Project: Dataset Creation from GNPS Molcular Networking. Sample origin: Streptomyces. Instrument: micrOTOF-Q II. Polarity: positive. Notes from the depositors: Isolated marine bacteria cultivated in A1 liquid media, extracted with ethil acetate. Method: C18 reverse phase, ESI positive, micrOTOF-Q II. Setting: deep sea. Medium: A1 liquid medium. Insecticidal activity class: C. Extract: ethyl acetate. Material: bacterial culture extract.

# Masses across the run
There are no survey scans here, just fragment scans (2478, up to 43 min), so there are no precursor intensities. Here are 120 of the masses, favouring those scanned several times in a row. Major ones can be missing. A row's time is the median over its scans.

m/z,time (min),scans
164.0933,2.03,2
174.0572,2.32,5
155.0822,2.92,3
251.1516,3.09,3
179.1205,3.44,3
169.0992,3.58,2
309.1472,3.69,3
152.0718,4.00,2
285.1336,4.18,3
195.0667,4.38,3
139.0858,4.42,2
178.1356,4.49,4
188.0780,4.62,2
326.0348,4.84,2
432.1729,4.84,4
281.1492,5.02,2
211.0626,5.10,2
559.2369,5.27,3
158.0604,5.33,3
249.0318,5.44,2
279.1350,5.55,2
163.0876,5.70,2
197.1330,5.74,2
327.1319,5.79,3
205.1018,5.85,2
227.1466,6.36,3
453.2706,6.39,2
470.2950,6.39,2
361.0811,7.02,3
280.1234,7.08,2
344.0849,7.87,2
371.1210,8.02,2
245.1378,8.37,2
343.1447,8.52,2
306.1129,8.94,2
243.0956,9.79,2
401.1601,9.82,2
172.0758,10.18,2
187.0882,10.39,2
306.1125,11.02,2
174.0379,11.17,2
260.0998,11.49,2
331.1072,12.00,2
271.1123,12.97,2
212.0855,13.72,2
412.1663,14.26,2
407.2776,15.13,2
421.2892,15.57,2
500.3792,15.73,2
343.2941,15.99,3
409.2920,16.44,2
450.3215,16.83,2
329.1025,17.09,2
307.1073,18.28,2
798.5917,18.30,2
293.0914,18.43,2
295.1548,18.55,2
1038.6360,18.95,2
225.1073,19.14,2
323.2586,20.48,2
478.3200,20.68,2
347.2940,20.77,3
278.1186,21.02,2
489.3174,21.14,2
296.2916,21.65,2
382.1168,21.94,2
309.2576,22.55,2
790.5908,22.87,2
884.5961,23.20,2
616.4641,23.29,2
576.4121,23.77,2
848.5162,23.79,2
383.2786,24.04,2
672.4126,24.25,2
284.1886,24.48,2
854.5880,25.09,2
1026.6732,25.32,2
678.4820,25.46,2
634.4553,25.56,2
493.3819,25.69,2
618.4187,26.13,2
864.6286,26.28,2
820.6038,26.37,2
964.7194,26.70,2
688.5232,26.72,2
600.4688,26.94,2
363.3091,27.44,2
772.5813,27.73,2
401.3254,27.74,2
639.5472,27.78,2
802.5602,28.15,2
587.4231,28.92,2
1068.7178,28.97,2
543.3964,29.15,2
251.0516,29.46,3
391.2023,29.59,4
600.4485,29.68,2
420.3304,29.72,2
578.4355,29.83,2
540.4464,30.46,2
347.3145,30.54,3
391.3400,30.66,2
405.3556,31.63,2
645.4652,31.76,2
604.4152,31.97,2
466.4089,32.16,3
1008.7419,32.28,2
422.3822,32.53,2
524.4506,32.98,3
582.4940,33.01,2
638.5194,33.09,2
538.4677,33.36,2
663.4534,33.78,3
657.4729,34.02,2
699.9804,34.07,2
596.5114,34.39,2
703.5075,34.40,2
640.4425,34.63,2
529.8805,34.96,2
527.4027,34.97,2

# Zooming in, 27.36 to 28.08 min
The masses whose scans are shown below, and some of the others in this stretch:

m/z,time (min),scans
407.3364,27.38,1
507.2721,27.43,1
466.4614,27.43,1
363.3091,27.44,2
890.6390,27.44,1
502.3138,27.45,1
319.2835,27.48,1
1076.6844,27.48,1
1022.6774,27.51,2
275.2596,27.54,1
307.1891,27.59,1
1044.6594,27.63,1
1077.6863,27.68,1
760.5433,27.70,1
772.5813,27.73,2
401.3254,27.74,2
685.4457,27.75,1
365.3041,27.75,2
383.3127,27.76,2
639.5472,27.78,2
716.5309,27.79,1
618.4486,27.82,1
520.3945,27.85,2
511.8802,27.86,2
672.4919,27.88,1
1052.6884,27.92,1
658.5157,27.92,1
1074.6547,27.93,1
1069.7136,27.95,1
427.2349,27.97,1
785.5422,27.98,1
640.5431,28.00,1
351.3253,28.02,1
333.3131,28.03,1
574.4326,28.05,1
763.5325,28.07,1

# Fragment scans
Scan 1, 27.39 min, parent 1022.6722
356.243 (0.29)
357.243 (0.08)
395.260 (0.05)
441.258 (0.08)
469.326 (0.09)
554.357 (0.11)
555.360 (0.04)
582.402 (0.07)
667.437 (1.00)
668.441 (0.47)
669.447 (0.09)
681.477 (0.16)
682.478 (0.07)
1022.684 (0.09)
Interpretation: Likely Surfactin B, CC(C)CCCCCCCCC1CC(=O)NC(CCC(=O)O)C(=O)NC(CC(C)C)C(=O)NC(CC(C)C)C(=O)NC(C(C)C)C(=O)NC(CC(=O)O)C(=O)NC(CC(C)C)C(=O)NC(CC(C)C)C(=O)O1 or a close isomer (C52H91N7O13, [M+H]+). Likely class: Peptidomimetics.
Candidates for C52H91N7O13 [M+H]+, with the chance of each:
- Surfactin B, CC(C)CCCCCCCCC1CC(=O)NC(CCC(=O)O)C(=O)NC(CC(C)C)C(=O)NC(CC(C)C)C(=O)NC(C(C)C)C(=O)NC(CC(=O)O)C(=O)NC(CC(C)C)C(=O)NC(CC(C)C)C(=O)O1 0.20
- Surfactin, CCCCCCCCCCCC1CC(=O)NC(CCC(=O)O)C(=O)NC(CC(C)C)C(=O)NC(CC(C)C)C(=O)NC(C(C)C)C(=O)NC(CC(=O)O)C(=O)NC(CC(C)C)C(=O)NC(CC(C)C)C(=O)O1 0.05
- other 0.75

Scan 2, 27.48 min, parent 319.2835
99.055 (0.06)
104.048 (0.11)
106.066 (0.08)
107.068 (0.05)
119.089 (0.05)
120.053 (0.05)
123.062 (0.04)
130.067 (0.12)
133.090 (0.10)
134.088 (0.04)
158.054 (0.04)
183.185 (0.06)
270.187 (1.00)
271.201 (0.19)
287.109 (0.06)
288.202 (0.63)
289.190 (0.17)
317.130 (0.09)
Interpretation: By mass alone: 106.066 C7H8N+, 99.055 C4H7N2O+. No formula scored well. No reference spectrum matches.

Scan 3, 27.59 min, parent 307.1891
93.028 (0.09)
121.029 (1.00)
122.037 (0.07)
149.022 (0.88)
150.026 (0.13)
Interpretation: Likely formula C18H26O4 ([M+H]+, ion C18H27O4+). Likely class: Benzene and substituted derivatives.
Annotated peaks:
- 149.022 C8H5O3+ loss of C10H22O
- 121.029 C7H5O2+ loss of C11H22O2

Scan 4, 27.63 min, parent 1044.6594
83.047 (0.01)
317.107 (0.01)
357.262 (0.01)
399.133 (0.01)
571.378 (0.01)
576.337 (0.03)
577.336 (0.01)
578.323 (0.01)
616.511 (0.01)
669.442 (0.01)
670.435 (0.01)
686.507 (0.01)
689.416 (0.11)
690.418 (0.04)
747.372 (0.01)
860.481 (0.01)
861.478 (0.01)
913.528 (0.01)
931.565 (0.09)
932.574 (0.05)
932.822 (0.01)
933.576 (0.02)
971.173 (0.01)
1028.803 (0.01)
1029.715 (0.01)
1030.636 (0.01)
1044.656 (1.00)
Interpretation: Ion formula probably C52H91N7NaO13+.
Annotated peaks:
- 1044.656 C52H91N7NaO13+ (precursor)
- 1030.636 C51H89N7NaO13+ loss of CH2
- 913.528 C45H74N6NaO12+ loss of C7H17NO
- 83.047 C3H8NaO+

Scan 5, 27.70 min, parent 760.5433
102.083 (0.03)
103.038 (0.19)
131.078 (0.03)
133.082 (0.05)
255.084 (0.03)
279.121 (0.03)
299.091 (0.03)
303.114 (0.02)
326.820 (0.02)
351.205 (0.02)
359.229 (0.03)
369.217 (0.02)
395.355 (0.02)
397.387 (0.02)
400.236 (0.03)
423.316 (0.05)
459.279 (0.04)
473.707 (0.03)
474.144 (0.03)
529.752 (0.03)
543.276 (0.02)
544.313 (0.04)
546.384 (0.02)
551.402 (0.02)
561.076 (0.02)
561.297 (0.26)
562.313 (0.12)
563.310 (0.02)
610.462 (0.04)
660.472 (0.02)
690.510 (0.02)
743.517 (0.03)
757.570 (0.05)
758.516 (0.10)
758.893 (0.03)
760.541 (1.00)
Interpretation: Neutral losses: NH3 to 743.517. By mass alone: 103.038 C4H7O3+. No formula scored well. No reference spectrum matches.

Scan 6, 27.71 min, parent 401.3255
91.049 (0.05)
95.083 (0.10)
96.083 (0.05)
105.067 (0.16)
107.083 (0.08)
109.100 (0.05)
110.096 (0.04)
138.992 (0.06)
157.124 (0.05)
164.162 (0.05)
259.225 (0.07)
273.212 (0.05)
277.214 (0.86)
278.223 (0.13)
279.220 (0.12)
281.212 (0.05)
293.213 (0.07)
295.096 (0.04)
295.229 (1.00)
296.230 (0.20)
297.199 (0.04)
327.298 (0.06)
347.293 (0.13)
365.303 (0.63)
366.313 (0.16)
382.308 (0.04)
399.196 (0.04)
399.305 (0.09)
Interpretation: Neutral losses: 2 H2O to 365.303, 3 H2O to 347.293. No formula scored well. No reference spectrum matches.

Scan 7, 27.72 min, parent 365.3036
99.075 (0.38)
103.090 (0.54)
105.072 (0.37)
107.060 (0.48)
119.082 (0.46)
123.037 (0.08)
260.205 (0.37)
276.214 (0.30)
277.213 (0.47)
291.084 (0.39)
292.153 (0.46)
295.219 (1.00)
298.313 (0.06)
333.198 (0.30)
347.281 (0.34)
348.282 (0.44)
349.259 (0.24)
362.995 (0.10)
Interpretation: Ion formula probably C23H41O3+. This scan alone may not settle the call. Much of the strong signal is not assigned to this ion.

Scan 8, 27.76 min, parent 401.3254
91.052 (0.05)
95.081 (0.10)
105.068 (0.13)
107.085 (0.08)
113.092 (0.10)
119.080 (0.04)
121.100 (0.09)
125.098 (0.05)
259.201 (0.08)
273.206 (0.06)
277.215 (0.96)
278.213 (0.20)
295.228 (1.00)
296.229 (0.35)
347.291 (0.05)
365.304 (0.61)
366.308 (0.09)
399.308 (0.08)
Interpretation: Neutral losses: 2 H2O to 365.304. By mass alone: 107.085 C8H11+. No formula scored well. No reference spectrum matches.

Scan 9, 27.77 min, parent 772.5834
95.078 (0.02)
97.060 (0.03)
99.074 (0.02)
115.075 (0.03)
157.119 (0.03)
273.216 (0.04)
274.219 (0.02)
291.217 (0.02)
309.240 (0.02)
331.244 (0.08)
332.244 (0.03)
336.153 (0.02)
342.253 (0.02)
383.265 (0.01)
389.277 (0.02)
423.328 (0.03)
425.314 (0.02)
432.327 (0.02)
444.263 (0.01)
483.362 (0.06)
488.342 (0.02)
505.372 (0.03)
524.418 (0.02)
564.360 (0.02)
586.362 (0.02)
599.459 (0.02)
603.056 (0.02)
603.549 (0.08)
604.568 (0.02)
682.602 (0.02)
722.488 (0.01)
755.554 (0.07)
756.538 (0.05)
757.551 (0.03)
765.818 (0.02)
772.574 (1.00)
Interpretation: Neutral losses: NH3 to 755.554. By mass alone: 115.075 C6H11O2+. No formula scored well. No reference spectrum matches.

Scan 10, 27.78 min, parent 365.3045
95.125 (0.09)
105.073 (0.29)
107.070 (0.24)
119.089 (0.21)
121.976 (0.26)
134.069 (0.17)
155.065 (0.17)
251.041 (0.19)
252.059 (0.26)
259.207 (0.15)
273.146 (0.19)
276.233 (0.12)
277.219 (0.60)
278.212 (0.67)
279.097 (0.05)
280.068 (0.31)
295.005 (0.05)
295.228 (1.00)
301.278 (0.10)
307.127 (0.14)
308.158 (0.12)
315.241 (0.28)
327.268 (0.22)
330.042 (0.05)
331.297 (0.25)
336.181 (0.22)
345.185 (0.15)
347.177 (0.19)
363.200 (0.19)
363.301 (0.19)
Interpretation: Ion formula probably C23H41O3+. Much of the strong signal is not assigned to this ion.

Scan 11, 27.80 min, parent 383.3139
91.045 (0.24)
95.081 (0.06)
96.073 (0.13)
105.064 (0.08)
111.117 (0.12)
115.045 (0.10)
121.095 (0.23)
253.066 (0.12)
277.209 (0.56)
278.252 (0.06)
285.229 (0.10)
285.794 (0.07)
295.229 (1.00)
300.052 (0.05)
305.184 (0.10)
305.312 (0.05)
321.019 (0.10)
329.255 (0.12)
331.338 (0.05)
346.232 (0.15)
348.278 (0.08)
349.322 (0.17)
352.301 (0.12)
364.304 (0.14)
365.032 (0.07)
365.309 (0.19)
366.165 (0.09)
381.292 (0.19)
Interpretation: Ion formula probably C23H43O4+. Another ion of the same compound would help confirm this. Much of the strong signal is not assigned to this ion.

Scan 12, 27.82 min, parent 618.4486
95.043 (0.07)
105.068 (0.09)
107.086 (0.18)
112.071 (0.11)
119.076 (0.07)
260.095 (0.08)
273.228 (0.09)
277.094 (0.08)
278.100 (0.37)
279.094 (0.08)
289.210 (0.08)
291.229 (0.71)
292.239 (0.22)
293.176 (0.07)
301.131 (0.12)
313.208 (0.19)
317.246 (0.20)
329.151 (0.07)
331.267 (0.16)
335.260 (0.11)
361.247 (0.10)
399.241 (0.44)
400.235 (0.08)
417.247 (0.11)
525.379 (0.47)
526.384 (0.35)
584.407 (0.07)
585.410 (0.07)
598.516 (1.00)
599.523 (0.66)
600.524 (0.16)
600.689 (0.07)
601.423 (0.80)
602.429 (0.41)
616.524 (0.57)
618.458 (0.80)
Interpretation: Neutral losses: NH3 to 601.423. By mass alone: 107.086 C8H11+. No formula scored well. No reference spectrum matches.

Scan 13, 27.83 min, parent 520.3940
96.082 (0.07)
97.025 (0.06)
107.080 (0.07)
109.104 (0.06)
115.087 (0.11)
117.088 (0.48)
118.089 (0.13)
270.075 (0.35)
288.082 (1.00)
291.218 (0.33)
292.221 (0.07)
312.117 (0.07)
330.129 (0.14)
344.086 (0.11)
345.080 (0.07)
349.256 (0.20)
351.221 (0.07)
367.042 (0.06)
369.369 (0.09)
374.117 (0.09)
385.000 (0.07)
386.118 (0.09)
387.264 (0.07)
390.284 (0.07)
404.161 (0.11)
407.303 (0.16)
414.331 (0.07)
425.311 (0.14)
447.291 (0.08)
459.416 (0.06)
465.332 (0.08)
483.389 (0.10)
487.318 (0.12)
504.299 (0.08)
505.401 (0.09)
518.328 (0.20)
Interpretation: By mass alone: 115.087 C5H11N2O+, 107.080 C3H11N2O2+. No formula scored well. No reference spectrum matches.

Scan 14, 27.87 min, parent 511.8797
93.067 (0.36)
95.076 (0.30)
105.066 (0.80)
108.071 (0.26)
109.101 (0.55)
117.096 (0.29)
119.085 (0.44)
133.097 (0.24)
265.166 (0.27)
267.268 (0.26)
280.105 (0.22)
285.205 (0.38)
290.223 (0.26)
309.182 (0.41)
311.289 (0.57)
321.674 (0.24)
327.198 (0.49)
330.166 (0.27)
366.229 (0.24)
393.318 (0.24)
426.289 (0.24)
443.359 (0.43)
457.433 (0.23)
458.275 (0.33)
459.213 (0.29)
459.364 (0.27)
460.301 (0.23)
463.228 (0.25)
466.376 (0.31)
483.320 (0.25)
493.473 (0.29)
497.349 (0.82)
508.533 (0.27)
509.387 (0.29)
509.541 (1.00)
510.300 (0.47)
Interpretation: By mass alone: 119.085 C9H11+, 109.101 C8H13+. No formula scored well. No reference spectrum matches.

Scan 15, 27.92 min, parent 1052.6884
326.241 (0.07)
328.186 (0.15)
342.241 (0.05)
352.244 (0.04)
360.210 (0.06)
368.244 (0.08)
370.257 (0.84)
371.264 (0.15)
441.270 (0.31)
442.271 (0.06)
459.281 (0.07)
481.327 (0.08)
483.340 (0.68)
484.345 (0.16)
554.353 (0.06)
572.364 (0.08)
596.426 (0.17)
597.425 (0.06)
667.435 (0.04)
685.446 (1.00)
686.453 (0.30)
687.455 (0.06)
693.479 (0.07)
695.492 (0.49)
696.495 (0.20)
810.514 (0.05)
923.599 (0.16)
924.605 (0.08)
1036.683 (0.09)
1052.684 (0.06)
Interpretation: No formula scored well. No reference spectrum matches. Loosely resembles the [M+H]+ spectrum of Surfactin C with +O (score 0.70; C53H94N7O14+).

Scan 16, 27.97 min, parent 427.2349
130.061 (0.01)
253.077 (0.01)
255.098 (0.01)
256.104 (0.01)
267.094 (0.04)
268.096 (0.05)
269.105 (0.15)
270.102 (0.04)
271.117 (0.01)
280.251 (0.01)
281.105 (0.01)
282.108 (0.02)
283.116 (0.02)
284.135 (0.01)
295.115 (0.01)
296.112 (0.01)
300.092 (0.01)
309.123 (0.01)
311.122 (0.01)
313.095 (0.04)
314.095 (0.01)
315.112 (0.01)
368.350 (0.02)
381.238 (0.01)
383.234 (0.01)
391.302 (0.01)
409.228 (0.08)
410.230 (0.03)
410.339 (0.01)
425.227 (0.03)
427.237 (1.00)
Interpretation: [M+H]+ of C28H30N2O2, probably 9-[4-(acridin-9-ylamino)phenyl]nonanoic acid, O=C(O)CCCCCCCCc1ccc(Nc2c3ccccc3nc3ccccc23)cc1.
Candidates for C28H30N2O2 [M+H]+, with the chance of each:
- 9-[4-(acridin-9-ylamino)phenyl]nonanoic acid, O=C(O)CCCCCCCCc1ccc(Nc2c3ccccc3nc3ccccc23)cc1 0.71
- other 0.29
Annotated peaks:
- 427.237 C28H31N2O2+ (precursor)
- 409.228 C28H29N2O+ loss of H2O
- 315.112 C20H15N2O2+ loss of C8H16
- 313.095 C20H13N2O2+ loss of C8H18
- 281.105 C20H13N2+ loss of C8H18O2
- 270.102 C20H14O+•
- 269.105 C19H13N2+ from *c1ccc(Nc2c3ccccc3nc3ccccc23)cc1

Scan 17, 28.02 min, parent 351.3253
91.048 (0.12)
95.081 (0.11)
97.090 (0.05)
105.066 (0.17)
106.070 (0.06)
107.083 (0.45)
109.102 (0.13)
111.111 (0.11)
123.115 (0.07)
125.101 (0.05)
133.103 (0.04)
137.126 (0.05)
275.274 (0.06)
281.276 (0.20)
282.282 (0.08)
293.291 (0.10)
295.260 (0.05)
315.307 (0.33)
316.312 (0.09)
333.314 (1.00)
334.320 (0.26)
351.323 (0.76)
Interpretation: Ion formula probably C23H43O2+.

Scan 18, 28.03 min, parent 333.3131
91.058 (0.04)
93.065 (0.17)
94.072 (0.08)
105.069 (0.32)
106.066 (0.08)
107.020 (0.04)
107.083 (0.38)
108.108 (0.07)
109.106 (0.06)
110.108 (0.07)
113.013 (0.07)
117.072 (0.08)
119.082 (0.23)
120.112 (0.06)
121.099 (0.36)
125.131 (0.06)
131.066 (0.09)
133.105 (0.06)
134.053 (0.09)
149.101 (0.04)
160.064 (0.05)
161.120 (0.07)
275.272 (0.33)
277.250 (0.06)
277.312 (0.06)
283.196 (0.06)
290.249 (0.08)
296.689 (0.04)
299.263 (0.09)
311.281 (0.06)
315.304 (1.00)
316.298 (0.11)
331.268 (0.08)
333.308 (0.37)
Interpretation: Ion formula probably C23H41O+. Another ion of the same compound would help confirm this.
Annotated peaks:
- 315.304 C23H39+ loss of H2O
- 277.250 C19H33O+ loss of C4H8
- 275.272 C20H35+ loss of C3H6O
- 125.131 C9H17+
- 105.069 C8H9+

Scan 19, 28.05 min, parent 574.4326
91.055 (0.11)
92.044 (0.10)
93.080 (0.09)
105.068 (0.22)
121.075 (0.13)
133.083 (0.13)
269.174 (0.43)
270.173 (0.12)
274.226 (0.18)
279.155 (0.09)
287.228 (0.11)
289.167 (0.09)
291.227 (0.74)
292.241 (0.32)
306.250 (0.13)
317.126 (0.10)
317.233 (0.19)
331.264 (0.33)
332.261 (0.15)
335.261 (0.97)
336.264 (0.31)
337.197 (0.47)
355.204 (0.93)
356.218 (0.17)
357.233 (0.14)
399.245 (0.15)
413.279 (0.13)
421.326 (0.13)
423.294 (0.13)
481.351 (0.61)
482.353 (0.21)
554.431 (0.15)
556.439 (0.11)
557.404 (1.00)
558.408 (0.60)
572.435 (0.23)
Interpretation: Neutral losses: NH3 to 557.404. By mass alone: 91.055 C7H7+. No formula scored well. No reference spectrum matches.

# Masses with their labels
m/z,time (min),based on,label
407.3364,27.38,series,"probably a PEG-type polymer or detergent, in a series with steps of C2H4O"
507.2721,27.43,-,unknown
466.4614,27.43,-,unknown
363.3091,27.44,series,"probably a PEG-type polymer or detergent, in a series with steps of C2H4O"
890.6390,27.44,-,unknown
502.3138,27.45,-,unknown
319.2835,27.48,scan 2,unknown
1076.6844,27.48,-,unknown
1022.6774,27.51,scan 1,"likely Surfactin B or an isomer, C52H91N7O13 [M+H]+"
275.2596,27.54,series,"probably a PEG-type polymer or detergent, in a series with steps of C2H4O"
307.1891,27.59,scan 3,probably C18H26O4 [M+H]+
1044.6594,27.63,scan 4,tentatively C52H91N7NaO13+
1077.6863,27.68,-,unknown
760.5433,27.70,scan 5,unknown
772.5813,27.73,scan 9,unknown
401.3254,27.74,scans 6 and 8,unknown
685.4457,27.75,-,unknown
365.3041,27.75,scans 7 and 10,tentatively C23H41O3+ (the spectrum may be mixed)
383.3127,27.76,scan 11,tentatively C23H43O4+ (the spectrum may be mixed)
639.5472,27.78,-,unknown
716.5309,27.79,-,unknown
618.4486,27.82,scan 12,unknown
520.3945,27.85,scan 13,unknown
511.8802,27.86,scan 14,unknown
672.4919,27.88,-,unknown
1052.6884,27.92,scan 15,unknown
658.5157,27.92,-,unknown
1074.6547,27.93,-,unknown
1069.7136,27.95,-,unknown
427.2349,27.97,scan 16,"likely 9-[4-(acridin-9-ylamino)phenyl]nonanoic acid, C28H30N2O2 [M+H]+"
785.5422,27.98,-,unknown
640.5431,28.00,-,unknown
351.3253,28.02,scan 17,tentatively C23H43O2+
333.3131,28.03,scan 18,tentatively C23H41O+
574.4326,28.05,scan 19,unknown
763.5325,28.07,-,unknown